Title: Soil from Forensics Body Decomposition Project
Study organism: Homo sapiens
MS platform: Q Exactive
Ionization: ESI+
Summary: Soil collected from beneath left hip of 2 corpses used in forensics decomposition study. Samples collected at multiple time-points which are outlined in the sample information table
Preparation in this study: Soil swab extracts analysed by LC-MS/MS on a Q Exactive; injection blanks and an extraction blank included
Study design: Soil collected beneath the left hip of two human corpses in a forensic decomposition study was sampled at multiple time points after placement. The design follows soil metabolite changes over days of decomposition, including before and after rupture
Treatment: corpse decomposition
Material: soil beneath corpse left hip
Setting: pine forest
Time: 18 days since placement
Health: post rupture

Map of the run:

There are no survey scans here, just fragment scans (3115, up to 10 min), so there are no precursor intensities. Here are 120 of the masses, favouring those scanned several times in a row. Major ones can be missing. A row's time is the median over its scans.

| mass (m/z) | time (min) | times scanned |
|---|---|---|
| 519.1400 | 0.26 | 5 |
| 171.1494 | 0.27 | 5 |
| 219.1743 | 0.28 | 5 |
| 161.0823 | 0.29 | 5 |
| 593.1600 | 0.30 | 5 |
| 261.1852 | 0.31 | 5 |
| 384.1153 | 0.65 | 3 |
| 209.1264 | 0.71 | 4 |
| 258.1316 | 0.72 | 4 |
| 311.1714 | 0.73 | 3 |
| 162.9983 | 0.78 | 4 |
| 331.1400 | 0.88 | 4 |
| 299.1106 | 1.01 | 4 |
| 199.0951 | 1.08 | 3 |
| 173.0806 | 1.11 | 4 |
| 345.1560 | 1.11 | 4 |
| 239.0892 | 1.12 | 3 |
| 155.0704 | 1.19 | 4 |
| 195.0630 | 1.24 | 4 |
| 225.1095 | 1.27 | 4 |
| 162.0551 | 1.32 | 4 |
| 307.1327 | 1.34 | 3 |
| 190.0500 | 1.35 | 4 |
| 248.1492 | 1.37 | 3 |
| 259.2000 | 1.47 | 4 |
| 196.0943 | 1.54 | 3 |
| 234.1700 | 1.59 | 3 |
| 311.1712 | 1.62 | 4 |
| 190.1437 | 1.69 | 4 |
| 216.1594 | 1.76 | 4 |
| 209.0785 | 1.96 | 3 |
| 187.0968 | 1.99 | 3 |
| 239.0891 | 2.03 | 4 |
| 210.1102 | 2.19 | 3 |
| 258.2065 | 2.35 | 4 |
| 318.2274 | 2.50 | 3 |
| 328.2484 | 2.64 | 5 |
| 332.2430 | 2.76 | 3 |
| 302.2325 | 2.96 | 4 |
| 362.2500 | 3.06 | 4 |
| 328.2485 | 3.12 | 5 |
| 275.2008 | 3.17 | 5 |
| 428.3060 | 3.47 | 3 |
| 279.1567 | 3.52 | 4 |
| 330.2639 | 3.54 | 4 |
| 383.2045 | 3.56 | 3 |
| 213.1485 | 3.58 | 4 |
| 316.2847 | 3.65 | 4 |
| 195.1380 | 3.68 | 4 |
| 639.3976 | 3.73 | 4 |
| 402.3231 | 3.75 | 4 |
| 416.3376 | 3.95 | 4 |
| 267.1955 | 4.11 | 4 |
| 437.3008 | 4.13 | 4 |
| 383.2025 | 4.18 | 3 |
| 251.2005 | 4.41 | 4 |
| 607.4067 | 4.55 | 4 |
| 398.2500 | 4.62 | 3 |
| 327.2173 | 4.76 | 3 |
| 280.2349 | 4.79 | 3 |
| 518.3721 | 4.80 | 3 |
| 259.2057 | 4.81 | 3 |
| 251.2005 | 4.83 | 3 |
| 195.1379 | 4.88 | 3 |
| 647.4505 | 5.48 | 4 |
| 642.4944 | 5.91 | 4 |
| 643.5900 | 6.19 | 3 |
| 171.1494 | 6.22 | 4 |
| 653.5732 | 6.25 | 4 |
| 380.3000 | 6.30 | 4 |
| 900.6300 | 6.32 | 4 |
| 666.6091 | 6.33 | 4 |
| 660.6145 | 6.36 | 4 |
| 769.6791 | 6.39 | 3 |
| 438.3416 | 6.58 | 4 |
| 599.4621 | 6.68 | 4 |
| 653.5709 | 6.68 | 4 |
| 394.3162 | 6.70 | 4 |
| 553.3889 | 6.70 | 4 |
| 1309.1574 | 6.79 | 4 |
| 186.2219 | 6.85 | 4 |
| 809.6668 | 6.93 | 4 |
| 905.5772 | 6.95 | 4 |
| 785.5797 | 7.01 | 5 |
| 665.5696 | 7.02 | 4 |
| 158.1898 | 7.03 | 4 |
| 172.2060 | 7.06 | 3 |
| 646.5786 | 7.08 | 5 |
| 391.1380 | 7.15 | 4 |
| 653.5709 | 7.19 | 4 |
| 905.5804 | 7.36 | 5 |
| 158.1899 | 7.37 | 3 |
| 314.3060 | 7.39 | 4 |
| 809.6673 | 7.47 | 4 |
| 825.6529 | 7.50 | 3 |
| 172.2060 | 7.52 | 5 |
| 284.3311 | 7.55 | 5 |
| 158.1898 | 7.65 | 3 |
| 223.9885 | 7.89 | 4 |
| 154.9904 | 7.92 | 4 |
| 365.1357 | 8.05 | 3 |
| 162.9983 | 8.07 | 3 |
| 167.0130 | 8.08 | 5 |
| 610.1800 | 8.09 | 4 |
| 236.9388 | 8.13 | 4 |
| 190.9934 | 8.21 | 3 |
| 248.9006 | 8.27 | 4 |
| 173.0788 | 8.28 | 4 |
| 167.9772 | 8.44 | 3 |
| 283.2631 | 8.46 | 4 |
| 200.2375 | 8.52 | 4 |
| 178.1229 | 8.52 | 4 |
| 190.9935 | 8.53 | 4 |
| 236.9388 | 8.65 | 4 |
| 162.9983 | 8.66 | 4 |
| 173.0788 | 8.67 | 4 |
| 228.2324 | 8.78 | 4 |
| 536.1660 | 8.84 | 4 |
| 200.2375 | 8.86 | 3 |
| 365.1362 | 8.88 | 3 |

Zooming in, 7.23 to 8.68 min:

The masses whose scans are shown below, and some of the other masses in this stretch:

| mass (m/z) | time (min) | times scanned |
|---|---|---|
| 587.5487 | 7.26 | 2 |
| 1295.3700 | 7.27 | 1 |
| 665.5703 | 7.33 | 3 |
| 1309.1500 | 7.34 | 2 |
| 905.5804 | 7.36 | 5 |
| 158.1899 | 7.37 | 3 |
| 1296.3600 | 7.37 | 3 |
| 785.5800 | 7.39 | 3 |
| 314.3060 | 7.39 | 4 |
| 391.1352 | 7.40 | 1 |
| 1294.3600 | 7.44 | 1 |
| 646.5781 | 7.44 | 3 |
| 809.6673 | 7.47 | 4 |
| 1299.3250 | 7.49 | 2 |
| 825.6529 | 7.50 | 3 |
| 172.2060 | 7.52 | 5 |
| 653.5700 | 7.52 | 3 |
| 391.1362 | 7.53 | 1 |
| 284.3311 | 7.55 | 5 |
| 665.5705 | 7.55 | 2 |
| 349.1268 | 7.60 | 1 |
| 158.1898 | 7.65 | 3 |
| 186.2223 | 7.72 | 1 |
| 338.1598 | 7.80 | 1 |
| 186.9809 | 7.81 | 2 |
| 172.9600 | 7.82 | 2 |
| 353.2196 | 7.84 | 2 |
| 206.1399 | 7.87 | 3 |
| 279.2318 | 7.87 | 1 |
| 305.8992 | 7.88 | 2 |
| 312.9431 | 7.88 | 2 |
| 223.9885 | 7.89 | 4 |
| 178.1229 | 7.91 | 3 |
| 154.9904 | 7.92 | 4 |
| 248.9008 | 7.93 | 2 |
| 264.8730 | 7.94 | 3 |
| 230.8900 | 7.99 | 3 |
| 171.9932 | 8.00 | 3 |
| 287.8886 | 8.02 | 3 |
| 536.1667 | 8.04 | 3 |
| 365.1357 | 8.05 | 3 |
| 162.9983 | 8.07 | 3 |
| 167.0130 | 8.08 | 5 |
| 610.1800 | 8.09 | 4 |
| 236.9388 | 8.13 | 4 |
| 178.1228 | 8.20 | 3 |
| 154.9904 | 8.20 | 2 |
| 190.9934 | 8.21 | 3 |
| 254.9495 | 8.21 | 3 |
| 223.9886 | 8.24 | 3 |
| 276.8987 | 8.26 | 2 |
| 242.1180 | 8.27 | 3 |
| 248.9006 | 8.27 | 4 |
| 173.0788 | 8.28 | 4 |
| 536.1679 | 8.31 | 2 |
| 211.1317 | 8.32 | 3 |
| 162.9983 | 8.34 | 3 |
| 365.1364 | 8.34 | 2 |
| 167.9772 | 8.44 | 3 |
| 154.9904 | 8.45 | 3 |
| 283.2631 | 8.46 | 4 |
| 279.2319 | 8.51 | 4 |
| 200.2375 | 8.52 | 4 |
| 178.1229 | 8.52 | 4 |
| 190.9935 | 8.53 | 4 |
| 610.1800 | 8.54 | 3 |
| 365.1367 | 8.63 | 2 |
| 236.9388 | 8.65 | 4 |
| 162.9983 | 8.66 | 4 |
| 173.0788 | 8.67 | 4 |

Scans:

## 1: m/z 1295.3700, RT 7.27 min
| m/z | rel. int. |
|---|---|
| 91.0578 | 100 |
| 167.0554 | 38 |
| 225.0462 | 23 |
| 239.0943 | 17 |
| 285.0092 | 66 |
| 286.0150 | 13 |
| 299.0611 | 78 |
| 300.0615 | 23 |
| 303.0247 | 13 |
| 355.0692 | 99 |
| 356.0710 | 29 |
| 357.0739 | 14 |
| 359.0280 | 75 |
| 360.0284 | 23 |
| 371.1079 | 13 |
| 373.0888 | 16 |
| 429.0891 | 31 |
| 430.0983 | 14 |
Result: Likely siloxane background ion.

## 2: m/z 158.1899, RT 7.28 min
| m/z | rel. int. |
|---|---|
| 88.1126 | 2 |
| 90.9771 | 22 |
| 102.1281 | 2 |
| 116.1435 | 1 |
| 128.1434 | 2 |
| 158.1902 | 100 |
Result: Fragments with one fitting formula: 128.1434 C8H18N+, 116.1435 C7H18N+, 102.1281 C6H16N+, 88.1126 C5H14N+.

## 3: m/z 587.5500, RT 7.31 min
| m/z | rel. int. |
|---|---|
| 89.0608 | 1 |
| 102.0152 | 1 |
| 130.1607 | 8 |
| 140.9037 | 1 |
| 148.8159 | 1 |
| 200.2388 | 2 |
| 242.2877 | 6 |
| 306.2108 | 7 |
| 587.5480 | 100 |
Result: Likely inorganic or metal-containing ion. This scan alone may not settle the call.

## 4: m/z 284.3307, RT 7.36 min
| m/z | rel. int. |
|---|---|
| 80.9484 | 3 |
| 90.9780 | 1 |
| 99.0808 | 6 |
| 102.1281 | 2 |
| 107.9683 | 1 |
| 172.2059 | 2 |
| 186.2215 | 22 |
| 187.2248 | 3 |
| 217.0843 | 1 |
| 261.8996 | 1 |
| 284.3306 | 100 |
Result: Best ion formula, uncertain: C19H42N+. The call may need more than this one scan.
Peak assignments:
- 284.3306: C19H42N+ precursor
- 186.2215: C12H28N+ (C7H14 lost)
- 172.2059: C11H26N+ (C8H16 lost)
- 102.1281: C6H16N+ (C13H26 lost)

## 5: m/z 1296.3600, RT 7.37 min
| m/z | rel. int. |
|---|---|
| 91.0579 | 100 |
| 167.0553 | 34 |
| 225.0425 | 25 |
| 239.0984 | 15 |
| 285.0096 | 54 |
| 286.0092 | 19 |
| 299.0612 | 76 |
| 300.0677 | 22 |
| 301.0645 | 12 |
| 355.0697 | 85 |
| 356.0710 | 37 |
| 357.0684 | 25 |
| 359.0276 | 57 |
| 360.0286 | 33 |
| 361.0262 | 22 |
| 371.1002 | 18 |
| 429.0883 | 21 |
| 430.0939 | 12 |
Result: Likely siloxane background ion.

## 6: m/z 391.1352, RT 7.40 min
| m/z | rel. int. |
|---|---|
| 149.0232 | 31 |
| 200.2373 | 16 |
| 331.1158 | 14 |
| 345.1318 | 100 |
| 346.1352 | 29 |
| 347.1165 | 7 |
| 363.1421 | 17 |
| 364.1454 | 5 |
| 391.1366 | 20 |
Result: Precursor loses CO to 363.1421, C2H4O2 to 331.1158.

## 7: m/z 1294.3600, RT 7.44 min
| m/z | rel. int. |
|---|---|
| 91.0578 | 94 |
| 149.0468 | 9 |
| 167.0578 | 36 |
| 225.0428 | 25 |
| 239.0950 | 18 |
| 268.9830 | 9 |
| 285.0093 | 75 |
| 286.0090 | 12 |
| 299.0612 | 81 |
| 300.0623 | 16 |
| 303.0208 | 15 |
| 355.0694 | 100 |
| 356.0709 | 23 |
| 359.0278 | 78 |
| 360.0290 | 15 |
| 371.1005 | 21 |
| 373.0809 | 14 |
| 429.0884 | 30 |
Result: Likely siloxane background ion.

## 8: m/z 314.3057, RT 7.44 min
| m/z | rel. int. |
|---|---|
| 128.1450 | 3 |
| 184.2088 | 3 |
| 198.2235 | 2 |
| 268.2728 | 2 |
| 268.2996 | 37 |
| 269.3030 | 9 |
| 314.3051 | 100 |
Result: Best ion formula, uncertain: C19H40NO2+. The call may need more than this one scan.
Chance of each structure for C19H39NO2 [M+H]+:
- CCCCCCCCCCCCCNC(C(=O)O)C(C)CC, p=8%
- CCCCCCCCCCCCNC(CCCCC)C(=O)O (in silico), p=3%
- not listed, p=89%
Peak assignments:
- 314.3051: C19H40NO2+ precursor
- 268.2996: C18H38N+ (CH2O2 lost)

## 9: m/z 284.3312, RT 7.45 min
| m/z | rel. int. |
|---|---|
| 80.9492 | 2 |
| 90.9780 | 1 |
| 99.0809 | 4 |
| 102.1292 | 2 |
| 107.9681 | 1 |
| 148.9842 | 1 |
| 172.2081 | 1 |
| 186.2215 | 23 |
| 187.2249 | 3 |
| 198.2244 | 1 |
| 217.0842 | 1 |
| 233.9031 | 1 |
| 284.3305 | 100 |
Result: Best ion formula, uncertain: C19H42N+. The call may need more than this one scan.
Peak assignments:
- 284.3305: C19H42N+ precursor
- 186.2215: C12H28N+ (C7H14 lost)

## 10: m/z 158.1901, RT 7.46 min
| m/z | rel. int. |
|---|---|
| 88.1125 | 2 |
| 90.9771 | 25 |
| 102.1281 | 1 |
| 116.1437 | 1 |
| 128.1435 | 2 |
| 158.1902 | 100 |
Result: Best ion formula, uncertain: C10H24N+. The call may need more than this one scan.

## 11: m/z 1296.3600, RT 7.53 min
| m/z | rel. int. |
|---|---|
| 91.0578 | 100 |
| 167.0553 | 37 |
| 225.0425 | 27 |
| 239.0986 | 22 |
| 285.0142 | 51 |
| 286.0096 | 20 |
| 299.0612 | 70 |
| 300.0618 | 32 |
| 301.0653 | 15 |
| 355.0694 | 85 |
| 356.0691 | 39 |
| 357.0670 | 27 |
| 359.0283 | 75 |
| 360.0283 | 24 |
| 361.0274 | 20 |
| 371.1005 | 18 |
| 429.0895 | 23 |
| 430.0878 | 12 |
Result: Likely siloxane background ion.

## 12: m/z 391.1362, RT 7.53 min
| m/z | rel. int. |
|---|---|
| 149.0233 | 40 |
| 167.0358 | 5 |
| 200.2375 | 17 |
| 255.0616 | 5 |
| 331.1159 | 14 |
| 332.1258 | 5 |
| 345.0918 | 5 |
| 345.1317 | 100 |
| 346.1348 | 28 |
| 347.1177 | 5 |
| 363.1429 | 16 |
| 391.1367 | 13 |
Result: Precursor loses CO to 363.1429, CH2O2 to 345.1317, C2H4O2 to 331.1159.

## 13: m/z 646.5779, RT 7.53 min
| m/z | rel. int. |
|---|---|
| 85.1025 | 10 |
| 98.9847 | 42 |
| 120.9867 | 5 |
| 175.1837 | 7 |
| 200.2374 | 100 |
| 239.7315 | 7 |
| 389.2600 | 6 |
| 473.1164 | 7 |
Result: Likely inorganic or metal-containing ion. This scan alone may not settle the call.

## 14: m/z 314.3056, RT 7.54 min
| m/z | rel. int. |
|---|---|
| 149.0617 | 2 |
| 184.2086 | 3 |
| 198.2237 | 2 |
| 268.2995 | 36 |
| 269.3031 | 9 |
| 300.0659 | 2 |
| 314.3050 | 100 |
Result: Best ion formula, uncertain: C19H40NO2+. The call may need more than this one scan.
Chance of each structure for C19H39NO2 [M+H]+:
- CCCCCCCCCCCCCNC(C(=O)O)C(C)CC, p=8%
- CCCCCCCCCCCCNC(CCCCC)C(=O)O (in silico), p=3%
- not listed, p=89%
Peak assignments:
- 314.3050: C19H40NO2+ precursor
- 268.2995: C18H38N+ (CH2O2 lost)

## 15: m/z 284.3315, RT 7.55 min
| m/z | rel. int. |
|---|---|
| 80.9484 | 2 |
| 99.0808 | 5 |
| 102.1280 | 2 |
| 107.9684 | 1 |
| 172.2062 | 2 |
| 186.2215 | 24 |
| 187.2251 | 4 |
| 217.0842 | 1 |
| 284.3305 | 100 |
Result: Best ion formula, uncertain: C19H42N+. The call may need more than this one scan.
Peak assignments:
- 284.3305: C19H42N+ precursor
- 186.2215: C12H28N+ (C7H14 lost)
- 172.2062: C11H26N+ (C8H16 lost)
- 102.1280: C6H16N+ (C13H26 lost)

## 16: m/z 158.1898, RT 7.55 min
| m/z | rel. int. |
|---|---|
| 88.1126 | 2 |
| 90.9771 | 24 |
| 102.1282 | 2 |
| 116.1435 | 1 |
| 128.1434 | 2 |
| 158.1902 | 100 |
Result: Best ion formula, uncertain: C10H24N+. This scan alone may not settle the call.

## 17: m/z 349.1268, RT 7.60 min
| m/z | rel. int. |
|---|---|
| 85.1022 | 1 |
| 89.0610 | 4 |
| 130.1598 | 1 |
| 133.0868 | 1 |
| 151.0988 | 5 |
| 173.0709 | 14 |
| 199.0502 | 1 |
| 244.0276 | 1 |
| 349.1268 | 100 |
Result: Fragments with one fitting formula: 130.1598 C8H20N+.

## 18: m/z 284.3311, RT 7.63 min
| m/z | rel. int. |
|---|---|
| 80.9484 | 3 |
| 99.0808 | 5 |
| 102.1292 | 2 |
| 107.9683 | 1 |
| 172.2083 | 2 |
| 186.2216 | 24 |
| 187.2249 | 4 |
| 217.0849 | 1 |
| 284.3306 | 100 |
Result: Best ion formula, uncertain: C19H42N+. The call may need more than this one scan.
Peak assignments:
- 284.3306: C19H42N+ precursor
- 186.2216: C12H28N+ (C7H14 lost)

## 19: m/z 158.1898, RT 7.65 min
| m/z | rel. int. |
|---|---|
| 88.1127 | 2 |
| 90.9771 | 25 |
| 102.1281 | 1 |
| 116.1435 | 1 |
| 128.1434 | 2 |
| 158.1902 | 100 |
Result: Best ion formula, uncertain: C10H24N+. This scan alone may not settle the call.

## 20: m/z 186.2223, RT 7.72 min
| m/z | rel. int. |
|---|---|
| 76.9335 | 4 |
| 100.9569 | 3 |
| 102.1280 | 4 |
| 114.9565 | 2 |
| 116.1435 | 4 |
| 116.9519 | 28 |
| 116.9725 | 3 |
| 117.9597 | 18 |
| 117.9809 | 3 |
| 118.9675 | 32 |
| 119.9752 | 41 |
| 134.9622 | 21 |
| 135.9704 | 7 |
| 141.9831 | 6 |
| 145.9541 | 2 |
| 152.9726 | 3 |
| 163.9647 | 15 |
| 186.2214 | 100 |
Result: The ion is C12H28N+. Possibly formed in the source. Some main peaks are unassigned, so the spectrum may be mixed.

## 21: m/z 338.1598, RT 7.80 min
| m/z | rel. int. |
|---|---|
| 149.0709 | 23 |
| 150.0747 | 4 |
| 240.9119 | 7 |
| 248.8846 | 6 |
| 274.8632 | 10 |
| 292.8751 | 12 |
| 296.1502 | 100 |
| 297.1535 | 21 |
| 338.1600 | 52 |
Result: Precursor loses C2H2O to 296.1502. Ranked ion formulas (unconfirmed): C17H24NO6+, score 0.14.

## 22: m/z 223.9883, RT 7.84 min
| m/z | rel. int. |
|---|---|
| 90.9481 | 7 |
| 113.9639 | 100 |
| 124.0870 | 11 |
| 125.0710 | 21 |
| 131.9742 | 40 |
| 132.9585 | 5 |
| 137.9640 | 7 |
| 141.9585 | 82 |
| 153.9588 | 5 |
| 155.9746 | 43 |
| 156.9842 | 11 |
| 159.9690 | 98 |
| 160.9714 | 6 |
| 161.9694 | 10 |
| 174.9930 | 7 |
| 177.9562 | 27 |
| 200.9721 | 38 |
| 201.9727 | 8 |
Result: Likely inorganic or metal-containing ion.

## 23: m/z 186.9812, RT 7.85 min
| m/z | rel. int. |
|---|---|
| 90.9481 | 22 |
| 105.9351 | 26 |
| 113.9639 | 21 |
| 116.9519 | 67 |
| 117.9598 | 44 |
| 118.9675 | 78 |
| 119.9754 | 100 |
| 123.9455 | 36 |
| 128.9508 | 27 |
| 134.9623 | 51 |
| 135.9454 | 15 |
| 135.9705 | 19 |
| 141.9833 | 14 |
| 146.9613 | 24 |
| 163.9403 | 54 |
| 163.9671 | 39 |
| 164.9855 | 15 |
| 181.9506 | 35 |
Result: Likely inorganic or metal-containing ion.

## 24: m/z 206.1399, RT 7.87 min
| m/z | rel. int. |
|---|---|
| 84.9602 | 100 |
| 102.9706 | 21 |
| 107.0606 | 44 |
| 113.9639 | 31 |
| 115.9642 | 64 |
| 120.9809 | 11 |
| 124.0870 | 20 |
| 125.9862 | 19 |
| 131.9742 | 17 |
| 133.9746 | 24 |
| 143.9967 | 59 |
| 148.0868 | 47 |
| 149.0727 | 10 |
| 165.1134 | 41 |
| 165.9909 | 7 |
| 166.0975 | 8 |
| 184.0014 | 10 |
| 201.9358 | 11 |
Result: The ion is C10H16N5+. This ion alone may not settle the call. Some main peaks are unassigned, so the spectrum may be mixed.

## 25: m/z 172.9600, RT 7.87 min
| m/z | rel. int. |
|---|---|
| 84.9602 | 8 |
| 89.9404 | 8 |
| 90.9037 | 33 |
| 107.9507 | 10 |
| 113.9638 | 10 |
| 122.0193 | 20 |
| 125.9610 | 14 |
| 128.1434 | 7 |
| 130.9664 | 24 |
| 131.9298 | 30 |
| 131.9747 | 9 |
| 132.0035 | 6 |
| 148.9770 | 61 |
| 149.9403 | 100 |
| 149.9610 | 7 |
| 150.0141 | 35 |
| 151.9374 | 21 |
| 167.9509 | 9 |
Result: Likely inorganic or metal-containing ion.

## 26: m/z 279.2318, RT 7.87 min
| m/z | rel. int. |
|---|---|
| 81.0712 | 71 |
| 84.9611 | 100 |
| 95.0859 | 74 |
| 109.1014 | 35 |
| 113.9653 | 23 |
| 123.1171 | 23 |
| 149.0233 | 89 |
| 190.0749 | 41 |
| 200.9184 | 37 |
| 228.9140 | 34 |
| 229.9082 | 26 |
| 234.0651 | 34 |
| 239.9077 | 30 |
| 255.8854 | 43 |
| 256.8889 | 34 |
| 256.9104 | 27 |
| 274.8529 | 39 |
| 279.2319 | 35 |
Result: Best ion formula, uncertain: C18H31O2+. Some main peaks are unassigned, so the spectrum may be mixed.

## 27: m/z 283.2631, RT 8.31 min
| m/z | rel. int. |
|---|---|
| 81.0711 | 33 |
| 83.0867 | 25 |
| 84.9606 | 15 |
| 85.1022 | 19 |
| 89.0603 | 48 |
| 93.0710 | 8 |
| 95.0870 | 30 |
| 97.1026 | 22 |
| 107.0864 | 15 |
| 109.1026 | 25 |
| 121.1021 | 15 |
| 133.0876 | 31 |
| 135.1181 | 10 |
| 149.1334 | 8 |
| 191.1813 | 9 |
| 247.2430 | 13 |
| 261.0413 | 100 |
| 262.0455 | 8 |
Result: The ion is C18H35O2+.

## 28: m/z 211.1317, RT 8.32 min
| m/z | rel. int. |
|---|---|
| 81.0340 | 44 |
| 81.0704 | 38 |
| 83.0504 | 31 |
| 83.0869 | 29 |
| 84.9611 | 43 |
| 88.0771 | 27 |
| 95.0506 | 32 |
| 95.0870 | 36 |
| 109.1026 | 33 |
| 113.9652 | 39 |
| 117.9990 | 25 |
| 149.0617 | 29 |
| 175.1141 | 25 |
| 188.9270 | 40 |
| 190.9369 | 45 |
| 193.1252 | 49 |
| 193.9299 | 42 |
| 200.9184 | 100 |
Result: Fragments with one fitting formula: 81.0704 C6H9+, 81.0340 C5H5O+.

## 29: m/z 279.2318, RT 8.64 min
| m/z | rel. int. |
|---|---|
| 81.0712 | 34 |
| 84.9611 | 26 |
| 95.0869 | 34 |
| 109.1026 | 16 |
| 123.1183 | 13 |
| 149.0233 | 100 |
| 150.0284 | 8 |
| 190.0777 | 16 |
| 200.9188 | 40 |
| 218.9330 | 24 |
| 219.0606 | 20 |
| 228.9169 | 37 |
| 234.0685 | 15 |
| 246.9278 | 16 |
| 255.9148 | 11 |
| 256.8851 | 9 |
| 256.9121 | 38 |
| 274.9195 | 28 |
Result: The ion is C18H31O2+. This scan alone may not settle the call. Some main peaks are unassigned, so the spectrum may be mixed.

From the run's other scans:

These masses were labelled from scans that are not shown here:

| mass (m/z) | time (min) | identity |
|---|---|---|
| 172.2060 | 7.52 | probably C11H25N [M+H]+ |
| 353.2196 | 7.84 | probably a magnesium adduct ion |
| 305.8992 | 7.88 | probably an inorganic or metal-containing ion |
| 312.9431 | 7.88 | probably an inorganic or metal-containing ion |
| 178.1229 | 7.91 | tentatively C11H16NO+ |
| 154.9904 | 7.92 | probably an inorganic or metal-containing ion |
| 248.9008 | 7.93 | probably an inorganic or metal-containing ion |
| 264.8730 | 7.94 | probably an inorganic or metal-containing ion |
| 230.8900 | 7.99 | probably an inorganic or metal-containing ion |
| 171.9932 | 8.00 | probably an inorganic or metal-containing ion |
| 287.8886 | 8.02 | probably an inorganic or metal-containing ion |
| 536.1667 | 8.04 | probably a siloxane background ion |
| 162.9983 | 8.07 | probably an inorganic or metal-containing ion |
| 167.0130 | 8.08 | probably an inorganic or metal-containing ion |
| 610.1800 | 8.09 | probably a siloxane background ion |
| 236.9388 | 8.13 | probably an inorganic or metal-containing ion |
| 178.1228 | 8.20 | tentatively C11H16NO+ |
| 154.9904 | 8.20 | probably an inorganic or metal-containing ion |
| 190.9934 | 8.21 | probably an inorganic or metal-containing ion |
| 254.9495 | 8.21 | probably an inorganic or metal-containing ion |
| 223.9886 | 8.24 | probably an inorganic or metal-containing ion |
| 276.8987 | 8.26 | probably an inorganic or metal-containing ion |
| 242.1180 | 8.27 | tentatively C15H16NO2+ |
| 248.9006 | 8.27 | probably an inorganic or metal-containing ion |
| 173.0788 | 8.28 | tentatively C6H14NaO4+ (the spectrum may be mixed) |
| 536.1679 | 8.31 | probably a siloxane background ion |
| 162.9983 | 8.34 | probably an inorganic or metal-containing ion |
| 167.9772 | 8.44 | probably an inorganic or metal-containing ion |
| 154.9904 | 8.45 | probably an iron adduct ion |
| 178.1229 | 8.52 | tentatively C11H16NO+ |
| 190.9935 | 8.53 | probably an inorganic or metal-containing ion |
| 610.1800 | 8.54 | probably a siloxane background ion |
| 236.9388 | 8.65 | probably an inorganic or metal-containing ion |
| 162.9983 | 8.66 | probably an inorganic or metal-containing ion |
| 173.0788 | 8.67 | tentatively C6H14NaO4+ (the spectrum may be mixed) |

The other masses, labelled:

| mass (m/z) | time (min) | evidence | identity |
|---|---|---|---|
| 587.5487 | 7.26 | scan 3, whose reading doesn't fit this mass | unknown |
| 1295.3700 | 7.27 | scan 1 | probably a siloxane background ion |
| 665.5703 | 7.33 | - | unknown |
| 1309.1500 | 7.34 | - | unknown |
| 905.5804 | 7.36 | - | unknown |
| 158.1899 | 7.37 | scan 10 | tentatively C10H24N+ |
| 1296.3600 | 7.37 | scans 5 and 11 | probably a siloxane background ion |
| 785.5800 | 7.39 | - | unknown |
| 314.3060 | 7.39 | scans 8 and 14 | tentatively C19H40NO2+ |
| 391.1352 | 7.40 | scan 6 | unknown |
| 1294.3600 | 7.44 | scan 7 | probably a siloxane background ion |
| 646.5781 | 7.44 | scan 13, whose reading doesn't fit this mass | unknown |
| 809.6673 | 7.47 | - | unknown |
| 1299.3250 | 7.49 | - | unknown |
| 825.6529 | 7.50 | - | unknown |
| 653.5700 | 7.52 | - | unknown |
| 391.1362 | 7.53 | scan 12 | unknown |
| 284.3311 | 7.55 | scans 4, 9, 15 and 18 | tentatively C19H42N+ |
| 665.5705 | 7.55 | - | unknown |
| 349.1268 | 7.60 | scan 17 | unknown |
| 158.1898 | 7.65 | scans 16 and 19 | tentatively C10H24N+ |
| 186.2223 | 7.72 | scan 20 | probably C12H28N+ (the spectrum may be mixed) |
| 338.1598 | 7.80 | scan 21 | unknown |
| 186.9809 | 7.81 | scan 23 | probably an inorganic or metal-containing ion |
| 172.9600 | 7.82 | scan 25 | probably an inorganic or metal-containing ion |
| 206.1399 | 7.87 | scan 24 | probably C10H16N5+ (the spectrum may be mixed) |
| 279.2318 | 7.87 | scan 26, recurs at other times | tentatively C18H31O2+ (the spectrum may be mixed) (perhaps background, or a peak's tail) |
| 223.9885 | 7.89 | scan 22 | probably an inorganic or metal-containing ion |
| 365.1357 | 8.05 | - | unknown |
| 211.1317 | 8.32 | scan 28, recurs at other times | unknown (perhaps background, or a peak's tail) |
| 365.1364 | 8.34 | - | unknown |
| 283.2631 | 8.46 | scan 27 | probably C18H35O2+ |
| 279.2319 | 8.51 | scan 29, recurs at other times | probably C18H31O2+ (the spectrum may be mixed) (perhaps background, or a peak's tail) |
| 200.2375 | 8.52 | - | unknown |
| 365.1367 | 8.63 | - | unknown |